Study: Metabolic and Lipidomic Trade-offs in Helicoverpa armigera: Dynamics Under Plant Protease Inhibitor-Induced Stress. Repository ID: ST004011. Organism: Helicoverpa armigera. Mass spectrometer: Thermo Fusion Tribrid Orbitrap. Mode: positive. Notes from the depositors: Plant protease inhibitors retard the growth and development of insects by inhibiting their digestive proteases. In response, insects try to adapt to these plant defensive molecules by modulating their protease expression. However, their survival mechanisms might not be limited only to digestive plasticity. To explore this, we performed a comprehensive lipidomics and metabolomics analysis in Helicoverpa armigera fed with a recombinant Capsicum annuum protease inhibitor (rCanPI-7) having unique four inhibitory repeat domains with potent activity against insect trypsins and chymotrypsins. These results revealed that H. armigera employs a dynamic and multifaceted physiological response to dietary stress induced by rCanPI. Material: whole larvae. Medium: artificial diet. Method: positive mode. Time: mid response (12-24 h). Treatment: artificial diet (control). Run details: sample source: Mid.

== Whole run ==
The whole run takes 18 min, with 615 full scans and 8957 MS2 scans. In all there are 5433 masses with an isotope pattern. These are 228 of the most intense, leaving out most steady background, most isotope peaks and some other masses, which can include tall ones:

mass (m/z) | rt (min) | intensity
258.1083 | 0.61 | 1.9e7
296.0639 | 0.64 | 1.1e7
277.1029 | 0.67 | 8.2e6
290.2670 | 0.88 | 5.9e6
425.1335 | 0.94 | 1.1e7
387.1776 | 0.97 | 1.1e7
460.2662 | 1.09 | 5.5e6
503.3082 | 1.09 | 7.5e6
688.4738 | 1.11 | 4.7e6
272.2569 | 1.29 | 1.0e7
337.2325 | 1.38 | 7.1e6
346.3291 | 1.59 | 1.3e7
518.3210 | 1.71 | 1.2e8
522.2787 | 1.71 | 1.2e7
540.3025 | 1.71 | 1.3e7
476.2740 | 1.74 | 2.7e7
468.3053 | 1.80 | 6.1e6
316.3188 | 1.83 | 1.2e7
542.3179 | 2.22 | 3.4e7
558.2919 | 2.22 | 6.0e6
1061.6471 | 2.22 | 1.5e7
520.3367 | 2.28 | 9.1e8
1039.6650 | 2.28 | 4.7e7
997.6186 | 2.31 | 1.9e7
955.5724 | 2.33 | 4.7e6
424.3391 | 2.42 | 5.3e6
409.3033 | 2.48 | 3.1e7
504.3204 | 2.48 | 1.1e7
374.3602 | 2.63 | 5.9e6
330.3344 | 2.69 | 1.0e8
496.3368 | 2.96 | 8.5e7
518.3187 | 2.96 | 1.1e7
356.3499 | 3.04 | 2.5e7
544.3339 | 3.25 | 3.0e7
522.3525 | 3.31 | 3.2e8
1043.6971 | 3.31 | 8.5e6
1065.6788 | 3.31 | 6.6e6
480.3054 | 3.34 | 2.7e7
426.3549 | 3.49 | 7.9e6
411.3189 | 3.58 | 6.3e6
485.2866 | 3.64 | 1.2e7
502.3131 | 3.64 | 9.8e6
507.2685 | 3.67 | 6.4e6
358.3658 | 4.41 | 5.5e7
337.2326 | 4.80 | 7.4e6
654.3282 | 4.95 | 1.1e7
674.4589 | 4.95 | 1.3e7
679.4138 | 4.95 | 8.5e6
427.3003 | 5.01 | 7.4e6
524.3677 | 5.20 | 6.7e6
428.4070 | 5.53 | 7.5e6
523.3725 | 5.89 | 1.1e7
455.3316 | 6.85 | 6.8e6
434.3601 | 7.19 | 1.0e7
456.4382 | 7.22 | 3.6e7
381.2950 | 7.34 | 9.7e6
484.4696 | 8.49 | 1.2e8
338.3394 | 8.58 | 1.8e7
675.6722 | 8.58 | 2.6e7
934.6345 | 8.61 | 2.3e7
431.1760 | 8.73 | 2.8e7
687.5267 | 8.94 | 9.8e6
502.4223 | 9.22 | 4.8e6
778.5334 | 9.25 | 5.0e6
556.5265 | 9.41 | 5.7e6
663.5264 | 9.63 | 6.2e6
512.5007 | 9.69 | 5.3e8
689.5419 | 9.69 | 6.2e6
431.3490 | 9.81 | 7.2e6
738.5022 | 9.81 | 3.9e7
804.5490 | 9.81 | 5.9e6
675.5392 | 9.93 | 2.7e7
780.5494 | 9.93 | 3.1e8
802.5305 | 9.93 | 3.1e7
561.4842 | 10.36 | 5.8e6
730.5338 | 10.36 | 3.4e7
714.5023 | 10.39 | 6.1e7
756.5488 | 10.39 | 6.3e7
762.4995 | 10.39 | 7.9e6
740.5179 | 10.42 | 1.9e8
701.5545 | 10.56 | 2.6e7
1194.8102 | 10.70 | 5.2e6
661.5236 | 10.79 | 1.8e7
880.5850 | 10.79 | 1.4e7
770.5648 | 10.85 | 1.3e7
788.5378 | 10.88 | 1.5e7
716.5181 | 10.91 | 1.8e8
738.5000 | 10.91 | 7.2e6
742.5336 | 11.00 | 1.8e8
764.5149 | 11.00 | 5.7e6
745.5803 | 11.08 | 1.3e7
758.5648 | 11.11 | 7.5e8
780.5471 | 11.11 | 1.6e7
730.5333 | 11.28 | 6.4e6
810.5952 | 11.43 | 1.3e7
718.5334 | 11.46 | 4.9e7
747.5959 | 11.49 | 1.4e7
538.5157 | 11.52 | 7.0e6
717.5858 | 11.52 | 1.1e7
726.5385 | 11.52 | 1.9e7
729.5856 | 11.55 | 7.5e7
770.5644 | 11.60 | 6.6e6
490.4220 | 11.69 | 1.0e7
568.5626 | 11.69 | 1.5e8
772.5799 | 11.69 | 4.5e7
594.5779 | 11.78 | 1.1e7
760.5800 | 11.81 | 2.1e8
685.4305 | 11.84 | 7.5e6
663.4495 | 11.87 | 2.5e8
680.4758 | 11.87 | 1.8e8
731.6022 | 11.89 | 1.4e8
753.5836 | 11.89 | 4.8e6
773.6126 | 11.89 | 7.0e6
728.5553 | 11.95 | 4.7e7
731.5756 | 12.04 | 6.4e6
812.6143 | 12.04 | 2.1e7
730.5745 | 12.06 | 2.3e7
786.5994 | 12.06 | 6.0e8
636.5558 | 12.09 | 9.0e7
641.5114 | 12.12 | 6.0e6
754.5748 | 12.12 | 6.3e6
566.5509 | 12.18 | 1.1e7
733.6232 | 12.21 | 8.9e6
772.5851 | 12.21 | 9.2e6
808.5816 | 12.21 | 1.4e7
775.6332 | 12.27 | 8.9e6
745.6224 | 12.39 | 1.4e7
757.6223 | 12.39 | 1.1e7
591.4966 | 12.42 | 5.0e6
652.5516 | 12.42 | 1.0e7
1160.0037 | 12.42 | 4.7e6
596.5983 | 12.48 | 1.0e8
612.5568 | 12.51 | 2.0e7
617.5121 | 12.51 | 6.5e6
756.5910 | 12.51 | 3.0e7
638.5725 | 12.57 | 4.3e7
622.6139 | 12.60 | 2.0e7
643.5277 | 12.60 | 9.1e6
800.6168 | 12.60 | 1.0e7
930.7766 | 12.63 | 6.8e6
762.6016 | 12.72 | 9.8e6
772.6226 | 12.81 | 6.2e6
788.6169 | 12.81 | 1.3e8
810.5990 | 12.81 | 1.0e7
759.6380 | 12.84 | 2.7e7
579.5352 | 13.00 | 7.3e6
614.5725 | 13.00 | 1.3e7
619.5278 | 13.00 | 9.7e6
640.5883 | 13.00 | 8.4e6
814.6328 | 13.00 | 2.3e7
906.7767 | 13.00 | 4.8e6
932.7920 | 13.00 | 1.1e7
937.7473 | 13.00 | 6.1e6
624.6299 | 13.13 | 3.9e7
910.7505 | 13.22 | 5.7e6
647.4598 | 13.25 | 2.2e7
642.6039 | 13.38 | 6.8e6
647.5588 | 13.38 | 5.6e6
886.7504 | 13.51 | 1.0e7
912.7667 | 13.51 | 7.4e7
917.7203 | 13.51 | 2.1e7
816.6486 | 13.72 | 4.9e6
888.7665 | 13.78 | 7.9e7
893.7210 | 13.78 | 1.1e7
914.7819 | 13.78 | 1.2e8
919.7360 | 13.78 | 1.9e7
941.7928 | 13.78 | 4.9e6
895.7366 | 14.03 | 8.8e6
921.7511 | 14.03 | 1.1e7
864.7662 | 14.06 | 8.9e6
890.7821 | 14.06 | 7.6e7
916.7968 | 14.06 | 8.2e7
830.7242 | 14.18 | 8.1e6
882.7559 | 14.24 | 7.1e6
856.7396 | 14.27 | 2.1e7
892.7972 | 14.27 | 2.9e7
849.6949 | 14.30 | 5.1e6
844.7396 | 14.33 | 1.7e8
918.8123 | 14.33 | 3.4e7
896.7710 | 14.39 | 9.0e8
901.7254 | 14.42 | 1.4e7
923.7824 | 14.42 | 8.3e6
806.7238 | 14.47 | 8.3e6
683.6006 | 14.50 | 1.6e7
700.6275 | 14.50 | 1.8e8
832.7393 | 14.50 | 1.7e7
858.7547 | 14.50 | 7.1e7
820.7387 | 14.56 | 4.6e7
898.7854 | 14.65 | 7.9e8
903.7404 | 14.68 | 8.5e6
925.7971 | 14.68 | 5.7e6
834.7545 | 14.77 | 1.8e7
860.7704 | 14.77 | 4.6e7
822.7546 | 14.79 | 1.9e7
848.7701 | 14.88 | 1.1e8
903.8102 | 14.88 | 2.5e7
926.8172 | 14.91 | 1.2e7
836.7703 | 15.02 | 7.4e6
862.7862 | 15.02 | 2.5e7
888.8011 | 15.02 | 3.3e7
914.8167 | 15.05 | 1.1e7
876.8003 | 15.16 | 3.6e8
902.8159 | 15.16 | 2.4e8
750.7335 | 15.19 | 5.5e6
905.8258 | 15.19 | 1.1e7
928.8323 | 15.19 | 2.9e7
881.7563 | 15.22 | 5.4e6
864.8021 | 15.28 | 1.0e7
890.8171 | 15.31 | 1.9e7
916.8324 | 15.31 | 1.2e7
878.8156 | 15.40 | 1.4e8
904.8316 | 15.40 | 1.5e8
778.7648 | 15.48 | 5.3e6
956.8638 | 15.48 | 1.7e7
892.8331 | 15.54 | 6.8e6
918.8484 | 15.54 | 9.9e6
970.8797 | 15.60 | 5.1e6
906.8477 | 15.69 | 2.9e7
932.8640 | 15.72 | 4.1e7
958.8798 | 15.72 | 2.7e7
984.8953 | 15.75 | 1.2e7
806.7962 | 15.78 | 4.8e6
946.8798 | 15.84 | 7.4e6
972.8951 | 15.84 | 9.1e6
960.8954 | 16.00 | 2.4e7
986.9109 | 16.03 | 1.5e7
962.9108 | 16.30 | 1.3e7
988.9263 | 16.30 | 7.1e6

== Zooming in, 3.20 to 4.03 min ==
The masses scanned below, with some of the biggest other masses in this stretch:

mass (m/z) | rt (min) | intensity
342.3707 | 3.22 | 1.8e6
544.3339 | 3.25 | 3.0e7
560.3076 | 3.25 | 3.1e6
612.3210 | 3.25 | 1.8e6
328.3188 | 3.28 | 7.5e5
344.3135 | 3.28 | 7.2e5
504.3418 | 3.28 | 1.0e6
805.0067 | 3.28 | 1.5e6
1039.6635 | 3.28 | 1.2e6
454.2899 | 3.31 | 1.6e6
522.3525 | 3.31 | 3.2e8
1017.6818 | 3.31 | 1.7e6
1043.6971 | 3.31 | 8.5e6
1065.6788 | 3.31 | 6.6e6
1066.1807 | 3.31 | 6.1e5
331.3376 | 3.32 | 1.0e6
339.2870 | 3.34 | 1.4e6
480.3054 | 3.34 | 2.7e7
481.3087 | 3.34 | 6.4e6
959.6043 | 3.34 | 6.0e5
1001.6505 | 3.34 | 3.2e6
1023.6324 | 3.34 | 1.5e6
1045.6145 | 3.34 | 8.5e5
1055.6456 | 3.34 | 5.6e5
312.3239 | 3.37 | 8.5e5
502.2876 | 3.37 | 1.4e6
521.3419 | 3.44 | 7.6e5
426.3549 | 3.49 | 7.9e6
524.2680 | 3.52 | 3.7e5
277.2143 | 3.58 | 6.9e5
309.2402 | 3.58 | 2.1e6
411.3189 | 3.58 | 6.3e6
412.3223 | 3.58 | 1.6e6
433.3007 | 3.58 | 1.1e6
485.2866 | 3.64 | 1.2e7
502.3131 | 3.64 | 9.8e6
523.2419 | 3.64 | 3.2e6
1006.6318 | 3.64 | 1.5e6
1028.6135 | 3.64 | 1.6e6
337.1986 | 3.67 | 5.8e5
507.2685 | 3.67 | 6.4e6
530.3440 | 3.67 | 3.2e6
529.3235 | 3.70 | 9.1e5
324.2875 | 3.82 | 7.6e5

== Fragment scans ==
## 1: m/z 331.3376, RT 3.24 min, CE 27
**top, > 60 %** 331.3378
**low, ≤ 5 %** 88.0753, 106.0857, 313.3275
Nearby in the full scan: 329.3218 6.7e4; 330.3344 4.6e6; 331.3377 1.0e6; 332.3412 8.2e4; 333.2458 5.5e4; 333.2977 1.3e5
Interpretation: Ion formula C20H44NO2+; adduct and structure open. What was isolated is the M+1 isotope of that ion.

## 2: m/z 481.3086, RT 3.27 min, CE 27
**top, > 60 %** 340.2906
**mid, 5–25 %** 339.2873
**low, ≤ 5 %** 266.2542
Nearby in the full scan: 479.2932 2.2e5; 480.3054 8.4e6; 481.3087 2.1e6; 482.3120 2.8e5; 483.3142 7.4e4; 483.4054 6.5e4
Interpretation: Ion formula C23H47NO7P+; adduct and structure open. Class: Glycerophospholipids. What was isolated is the M+1 isotope of that ion.

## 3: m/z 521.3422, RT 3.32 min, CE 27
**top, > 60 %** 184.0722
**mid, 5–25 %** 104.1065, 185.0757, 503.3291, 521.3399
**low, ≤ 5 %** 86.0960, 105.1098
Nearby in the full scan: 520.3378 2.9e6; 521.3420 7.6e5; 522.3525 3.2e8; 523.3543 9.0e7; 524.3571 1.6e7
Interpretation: Tentatively the lipid LPC 18:2 (C26H50NO7P, [M+H]+). What was isolated is the M+1 isotope of that ion.

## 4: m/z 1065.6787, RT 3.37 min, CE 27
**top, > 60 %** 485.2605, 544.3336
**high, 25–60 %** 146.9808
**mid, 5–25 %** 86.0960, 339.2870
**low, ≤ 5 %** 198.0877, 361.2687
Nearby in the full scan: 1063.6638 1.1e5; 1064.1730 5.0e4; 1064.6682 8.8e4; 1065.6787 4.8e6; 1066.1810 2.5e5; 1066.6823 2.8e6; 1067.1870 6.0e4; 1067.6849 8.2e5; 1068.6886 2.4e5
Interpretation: Ion formula C52H104N2NaO14P2+; adduct and structure open. Class: Glycerophospholipids.
Fragment ions:
  86.0960 = C5H12N+

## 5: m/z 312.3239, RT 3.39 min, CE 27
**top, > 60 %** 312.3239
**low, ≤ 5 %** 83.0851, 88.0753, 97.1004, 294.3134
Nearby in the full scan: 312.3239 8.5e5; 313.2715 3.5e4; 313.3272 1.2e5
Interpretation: Ion formula C20H42NO+; adduct and structure open.
Structure candidates for C20H41NO [M+H]+, most likely first:
  2-[[(Z)-octadec-9-enyl]amino]ethanol, CCCCCCCCC=CCCCCCCCCNCCO: 27%
  not listed: 73%
Fragment ions:
  312.3239 = C20H42NO+ precursor
  294.3134 = C20H40N+ (H2O lost)
  97.1004 = C7H13+
  88.0753 = C4H10NO+
  83.0851 = C6H11+

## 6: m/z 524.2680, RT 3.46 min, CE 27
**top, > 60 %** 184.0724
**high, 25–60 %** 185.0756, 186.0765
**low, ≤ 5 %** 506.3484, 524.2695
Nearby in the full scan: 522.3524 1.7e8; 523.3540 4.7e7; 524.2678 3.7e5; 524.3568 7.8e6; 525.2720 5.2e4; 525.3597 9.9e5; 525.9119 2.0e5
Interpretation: Ranked ion formulas (unconfirmed): C21H43NNaO12+, score 0.25. The spectrum may be mixed.

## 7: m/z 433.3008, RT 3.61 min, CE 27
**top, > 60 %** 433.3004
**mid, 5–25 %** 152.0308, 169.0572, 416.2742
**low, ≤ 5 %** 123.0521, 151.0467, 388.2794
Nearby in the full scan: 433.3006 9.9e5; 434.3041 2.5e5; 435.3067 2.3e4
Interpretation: Likely the lipid FA 18:1 amide of glutamine (C23H42N2O4, [M+Na]+).
Fragment ions:
  433.3004 = C23H42N2NaO4+ precursor
  416.2742 = C23H39NNaO4+ (NH3 lost)
  388.2794 = C22H39NNaO3+ (CH3NO lost)
  169.0572 = C5H10N2NaO3+
  152.0308 = C5H7NNaO3+
  151.0467 = C5H8N2NaO2+
  123.0521 = C4H8N2NaO+

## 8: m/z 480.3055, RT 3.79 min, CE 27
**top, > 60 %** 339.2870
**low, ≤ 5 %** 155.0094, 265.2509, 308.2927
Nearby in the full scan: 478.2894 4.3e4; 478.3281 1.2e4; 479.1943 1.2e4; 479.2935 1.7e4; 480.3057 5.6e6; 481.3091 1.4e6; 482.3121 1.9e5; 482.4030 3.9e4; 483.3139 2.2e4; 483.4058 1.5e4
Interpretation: LPE 18:1, C23H46NO7P, [M+H]+; lysophosphatidylethanolamine by its class-specific fragments.
Fragment ions:
  339.2870 = C21H39O3+
  308.2927 = C20H38NO+

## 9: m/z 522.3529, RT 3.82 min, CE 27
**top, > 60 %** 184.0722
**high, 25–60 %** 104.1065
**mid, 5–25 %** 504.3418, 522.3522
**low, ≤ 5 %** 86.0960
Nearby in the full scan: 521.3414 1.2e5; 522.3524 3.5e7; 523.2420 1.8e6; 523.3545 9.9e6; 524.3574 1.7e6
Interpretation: Fragments are those of a lysophosphatidylcholine. Mass fits LPC 18:1, C26H52NO7P, as [M+H]+. The chain is known only by its carbons and double bonds.
Fragment ions:
  522.3522 = C26H53NO7P+ precursor
  504.3418 = C26H51NO6P+ (H2O lost)
  184.0722 = C5H15NO4P+
  104.1065 = C5H14NO+

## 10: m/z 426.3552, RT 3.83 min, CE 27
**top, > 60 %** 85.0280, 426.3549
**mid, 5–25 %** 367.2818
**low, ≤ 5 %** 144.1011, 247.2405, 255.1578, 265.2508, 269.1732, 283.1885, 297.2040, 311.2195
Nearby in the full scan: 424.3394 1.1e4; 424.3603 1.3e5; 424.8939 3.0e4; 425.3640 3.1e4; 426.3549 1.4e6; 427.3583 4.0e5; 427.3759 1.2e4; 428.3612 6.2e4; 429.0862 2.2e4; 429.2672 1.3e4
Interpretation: Lipid CAR 18:1 (C25H47NO4, [M+H]+), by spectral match. The chain is known only by its carbons and double bonds. Class: acylcarnitine.
Fragment ions:
  426.3549 = C25H48NO4+ precursor
  367.2818 = C22H39O4+ (C3H9N lost)
  311.2195 = C18H31O4+
  283.1885 = C16H27O4+
  269.1732 = C15H25O4+
  265.2508 = C18H33O+
  255.1578 = C14H23O4+
  247.2405 = C18H31+
  144.1011 = C7H14NO2+
  85.0280 = C4H5O2+

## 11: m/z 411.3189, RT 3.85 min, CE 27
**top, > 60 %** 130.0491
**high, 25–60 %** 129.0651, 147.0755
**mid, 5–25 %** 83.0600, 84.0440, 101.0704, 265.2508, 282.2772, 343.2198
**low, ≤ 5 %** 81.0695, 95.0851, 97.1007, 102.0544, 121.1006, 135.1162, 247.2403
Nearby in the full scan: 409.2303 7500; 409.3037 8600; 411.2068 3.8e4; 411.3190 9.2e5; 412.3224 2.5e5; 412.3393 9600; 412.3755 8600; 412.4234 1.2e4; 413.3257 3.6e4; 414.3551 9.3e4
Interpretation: This mass peaks at the same time as that of scan 7, and together they fit one molecule, C23H42N2O4, as [M+Na]+ there and [M+H]+ here. So this ion is probably C23H43N2O4+.
Fragment ions:
  282.2772 = C18H36NO+
  265.2508 = C18H33O+
  147.0755 = C5H11N2O3+
  130.0491 = C5H8NO3+
  129.0651 = C5H9N2O2+
  101.0704 = C4H9N2O+
  84.0440 = C4H6NO+
  83.0600 = C4H7N2+

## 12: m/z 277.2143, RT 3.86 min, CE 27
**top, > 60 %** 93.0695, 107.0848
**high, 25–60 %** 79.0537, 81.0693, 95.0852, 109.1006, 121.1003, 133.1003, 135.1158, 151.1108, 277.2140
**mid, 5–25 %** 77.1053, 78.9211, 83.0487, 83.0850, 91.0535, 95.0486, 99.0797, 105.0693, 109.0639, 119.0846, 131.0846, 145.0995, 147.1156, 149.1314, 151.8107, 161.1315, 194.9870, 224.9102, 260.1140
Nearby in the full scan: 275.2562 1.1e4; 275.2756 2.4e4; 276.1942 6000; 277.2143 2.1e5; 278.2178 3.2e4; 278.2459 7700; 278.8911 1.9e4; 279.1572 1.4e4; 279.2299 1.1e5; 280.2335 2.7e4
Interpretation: Ion formula C18H29O2+; adduct and structure open.
Fragment ions:
  277.2140 = C18H29O2+ precursor
  161.1315 = C12H17+
  151.1108 = C10H15O+
  149.1314 = C11H17+
  147.1156 = C11H15+
  145.0995 = C11H13+
  135.1158 = C10H15+
  133.1003 = C10H13+
  131.0846 = C10H11+
  121.1003 = C9H13+
  119.0846 = C9H11+
  109.1006 = C8H13+
  109.0639 = C7H9O+
  107.0848 = C8H11+
  105.0693 = C8H9+
  99.0797 = C6H11O+
  95.0852 = C7H11+
  95.0486 = C6H7O+
  93.0695 = C7H9+
  91.0535 = C7H7+
  83.0850 = C6H11+
  83.0487 = C5H7O+
  81.0693 = C6H9+
  79.0537 = C6H7+

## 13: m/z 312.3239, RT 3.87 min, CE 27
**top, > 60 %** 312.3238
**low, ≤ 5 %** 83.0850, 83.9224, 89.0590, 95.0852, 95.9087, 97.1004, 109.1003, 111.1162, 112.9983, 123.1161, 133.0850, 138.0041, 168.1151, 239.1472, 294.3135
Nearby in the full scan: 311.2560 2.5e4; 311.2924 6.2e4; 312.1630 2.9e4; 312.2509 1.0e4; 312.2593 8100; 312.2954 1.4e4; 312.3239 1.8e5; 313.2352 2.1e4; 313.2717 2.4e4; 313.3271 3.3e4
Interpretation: Ion formula C20H42NO+; adduct and structure open.
Fragment ions:
  312.3238 = C20H42NO+ precursor
  294.3135 = C20H40N+ (H2O lost)
  123.1161 = C9H15+
  111.1162 = C8H15+
  109.1003 = C8H13+
  97.1004 = C7H13+
  95.0852 = C7H11+
  83.0850 = C6H11+

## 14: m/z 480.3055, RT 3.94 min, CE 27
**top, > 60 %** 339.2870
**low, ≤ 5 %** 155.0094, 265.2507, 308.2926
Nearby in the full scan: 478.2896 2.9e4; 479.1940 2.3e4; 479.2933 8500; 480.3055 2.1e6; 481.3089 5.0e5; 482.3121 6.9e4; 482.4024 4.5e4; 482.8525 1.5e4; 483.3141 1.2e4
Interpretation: Lipid: LPE 18:1 (C23H46NO7P, [M+H]+). The chain is known only by its carbons and double bonds.
Fragment ions:
  339.2870 = C21H39O3+

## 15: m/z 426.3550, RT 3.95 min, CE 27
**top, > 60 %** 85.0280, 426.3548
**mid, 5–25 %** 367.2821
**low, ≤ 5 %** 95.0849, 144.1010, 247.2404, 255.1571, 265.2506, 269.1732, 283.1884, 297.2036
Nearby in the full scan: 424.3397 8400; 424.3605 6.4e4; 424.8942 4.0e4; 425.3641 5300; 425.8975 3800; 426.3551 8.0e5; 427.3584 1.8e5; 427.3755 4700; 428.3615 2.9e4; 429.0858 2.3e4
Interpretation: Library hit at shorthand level: CAR 18:1 | C25H47NO4 | [M+H]+. Double-bond position and branching are not determined.
Fragment ions:
  426.3548 = C25H48NO4+ precursor
  367.2821 = C22H39O4+ (C3H9N lost)
  283.1884 = C16H27O4+
  269.1732 = C15H25O4+
  265.2506 = C18H33O+
  255.1571 = C14H23O4+
  247.2404 = C18H31+
  144.1010 = C7H14NO2+
  95.0849 = C7H11+
  85.0280 = C4H5O2+

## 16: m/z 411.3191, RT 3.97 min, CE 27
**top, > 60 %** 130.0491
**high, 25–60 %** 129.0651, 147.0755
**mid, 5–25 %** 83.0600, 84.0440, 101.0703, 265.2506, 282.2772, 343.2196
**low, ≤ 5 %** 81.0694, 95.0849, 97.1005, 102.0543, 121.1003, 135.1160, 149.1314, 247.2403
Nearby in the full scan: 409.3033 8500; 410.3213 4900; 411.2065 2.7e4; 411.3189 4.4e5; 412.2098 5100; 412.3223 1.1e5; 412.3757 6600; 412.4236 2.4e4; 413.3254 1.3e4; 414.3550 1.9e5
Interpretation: This mass peaks at the same time as that of scan 7, and together they fit one molecule, C23H42N2O4, as [M+Na]+ there and [M+H]+ here. The ion is then C23H43N2O4+.
Fragment ions:
  282.2772 = C18H36NO+
  265.2506 = C18H33O+
  147.0755 = C5H11N2O3+
  130.0491 = C5H8NO3+
  129.0651 = C5H9N2O2+
  101.0703 = C4H9N2O+
  84.0440 = C4H6NO+
  83.0600 = C4H7N2+

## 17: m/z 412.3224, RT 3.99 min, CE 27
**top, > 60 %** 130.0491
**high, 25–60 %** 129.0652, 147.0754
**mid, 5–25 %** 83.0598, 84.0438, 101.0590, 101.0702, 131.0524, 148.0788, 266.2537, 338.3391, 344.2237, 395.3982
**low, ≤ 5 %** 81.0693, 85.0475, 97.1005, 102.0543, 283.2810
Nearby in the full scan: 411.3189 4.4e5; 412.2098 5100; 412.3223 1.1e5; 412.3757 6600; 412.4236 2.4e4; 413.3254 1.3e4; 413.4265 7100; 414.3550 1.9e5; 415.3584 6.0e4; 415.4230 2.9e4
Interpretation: Ion formula C27H42NO2+; adduct and structure open. Possibly formed in the source. Much of the strong signal is not assigned to this ion.

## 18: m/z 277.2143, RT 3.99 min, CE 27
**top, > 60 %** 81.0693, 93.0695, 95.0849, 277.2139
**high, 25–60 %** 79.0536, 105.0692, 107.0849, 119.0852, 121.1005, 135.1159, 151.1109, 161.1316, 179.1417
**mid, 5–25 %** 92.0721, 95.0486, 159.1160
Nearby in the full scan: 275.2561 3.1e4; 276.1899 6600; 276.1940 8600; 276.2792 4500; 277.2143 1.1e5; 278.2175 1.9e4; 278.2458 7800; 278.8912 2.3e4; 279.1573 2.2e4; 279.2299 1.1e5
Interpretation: Ion formula C18H29O2+; adduct and structure open.
Fragment ions:
  277.2139 = C18H29O2+ precursor
  179.1417 = C12H19O+ (C6H10O lost)
  161.1316 = C12H17+
  159.1160 = C12H15+
  151.1109 = C10H15O+
  135.1159 = C10H15+
  121.1005 = C9H13+
  119.0852 = C9H11+
  107.0849 = C8H11+
  105.0692 = C8H9+
  95.0849 = C7H11+
  95.0486 = C6H7O+
  93.0695 = C7H9+
  81.0693 = C6H9+
  79.0536 = C6H7+

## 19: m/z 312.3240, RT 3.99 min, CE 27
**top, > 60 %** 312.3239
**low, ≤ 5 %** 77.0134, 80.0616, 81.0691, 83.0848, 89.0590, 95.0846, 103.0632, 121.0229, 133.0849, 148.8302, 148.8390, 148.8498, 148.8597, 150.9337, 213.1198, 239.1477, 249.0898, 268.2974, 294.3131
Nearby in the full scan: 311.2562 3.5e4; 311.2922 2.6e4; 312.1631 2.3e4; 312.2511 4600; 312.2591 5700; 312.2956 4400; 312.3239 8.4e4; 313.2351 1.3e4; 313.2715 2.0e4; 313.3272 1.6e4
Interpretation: Ion formula probably C20H42NO+.

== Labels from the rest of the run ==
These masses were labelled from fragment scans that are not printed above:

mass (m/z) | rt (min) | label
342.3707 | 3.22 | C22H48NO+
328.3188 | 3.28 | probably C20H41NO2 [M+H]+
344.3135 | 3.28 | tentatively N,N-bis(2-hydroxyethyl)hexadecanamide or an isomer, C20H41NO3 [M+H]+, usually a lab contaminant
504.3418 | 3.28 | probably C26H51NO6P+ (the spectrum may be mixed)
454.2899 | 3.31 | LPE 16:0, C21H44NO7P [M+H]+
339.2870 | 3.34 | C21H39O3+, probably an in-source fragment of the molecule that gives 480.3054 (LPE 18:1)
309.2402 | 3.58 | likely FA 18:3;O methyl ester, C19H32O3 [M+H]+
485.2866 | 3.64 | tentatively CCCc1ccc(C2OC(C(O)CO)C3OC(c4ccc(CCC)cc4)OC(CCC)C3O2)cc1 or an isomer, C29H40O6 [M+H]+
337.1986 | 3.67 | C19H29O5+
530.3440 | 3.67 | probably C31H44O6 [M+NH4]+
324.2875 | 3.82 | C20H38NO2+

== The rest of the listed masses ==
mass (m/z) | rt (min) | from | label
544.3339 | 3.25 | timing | probably [M+Na]+ of the molecule that gives 522.3525 (LPC 18:1)
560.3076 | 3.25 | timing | probably [M+K]+ of the molecule that gives 522.3525 (LPC 18:1)
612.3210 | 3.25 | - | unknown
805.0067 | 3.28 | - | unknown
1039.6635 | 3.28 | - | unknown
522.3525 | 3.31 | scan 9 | LPC 18:1, C26H52NO7P [M+H]+
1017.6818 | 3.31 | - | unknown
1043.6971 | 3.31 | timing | probably [2M+H]+ of the molecule that gives 522.3525 (LPC 18:1)
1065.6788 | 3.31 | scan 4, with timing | probably [2M+Na]+ of the molecule that gives 522.3525 (LPC 18:1)
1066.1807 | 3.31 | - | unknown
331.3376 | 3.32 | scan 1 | perhaps an isotope peak of C20H44NO2+
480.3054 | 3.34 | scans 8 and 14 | LPE 18:1, C23H46NO7P [M+H]+
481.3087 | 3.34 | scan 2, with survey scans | probably an isotope peak of 480.3054
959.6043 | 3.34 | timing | probably [2M+H]+ of the molecule that gives 480.3054 (LPE 18:1)
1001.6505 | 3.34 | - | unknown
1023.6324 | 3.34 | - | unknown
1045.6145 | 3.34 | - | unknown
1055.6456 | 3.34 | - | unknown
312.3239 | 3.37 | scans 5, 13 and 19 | C20H42NO+
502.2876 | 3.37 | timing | probably [M+Na]+ of the molecule that gives 480.3054 (LPE 18:1)
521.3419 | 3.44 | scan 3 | perhaps an isotope peak of C26H51NO7P+
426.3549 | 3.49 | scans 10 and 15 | putatively CAR 18:1, C25H47NO4 [M+H]+
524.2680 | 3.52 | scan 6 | unknown
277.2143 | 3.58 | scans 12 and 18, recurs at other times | C18H29O2+ (perhaps background, or a peak's tail)
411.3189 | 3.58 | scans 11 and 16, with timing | probably [M+H]+ of the molecule that gives 433.3007 (likely FA 18:1 amide of glutamine)
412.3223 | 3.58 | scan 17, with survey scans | probably an isotope peak of 411.3189, and not the ion that its scan alone suggests
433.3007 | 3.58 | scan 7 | likely FA 18:1 amide of glutamine, C23H42N2O4 [M+Na]+
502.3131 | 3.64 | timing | probably [M+NH4]+ of the molecule that gives 485.2866 (C29H40O6)
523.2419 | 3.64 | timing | probably [M+K]+ of the molecule that gives 485.2866 (C29H40O6)
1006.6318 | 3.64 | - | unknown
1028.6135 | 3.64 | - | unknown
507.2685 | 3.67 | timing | probably [M+Na]+ of the molecule that gives 485.2866 (C29H40O6)
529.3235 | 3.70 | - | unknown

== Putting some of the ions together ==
- At 3.31 min, 5 masses probably come from one molecule, LPC 18:1 (C26H52NO7P): 522.3525 [M+H]+, 544.3339 [M+Na]+, 560.3076 [M+K]+, 1043.6971 [2M+H]+ and 1065.6788 [2M+Na]+.
- At 3.34 min, 4 masses probably come from one molecule, LPE 18:1 (C23H46NO7P): 480.3054 [M+H]+, 502.2876 [M+Na]+, 959.6043 [2M+H]+ and 339.2870 fragment.
- At 3.58 min, 2 masses probably come from one molecule, likely FA 18:1 amide of glutamine (C23H42N2O4): 433.3007 [M+Na]+ and 411.3189 [M+H]+.
- At 3.64 min, 4 masses probably come from one molecule, tentatively CCCc1ccc(C2OC(C(O)CO)C3OC(c4ccc(CCC)cc4)OC(CCC)C3O2)cc1 or an isomer (C29H40O6): 485.2866 [M+H]+, 507.2685 [M+Na]+, 502.3131 [M+NH4]+ and 523.2419 [M+K]+.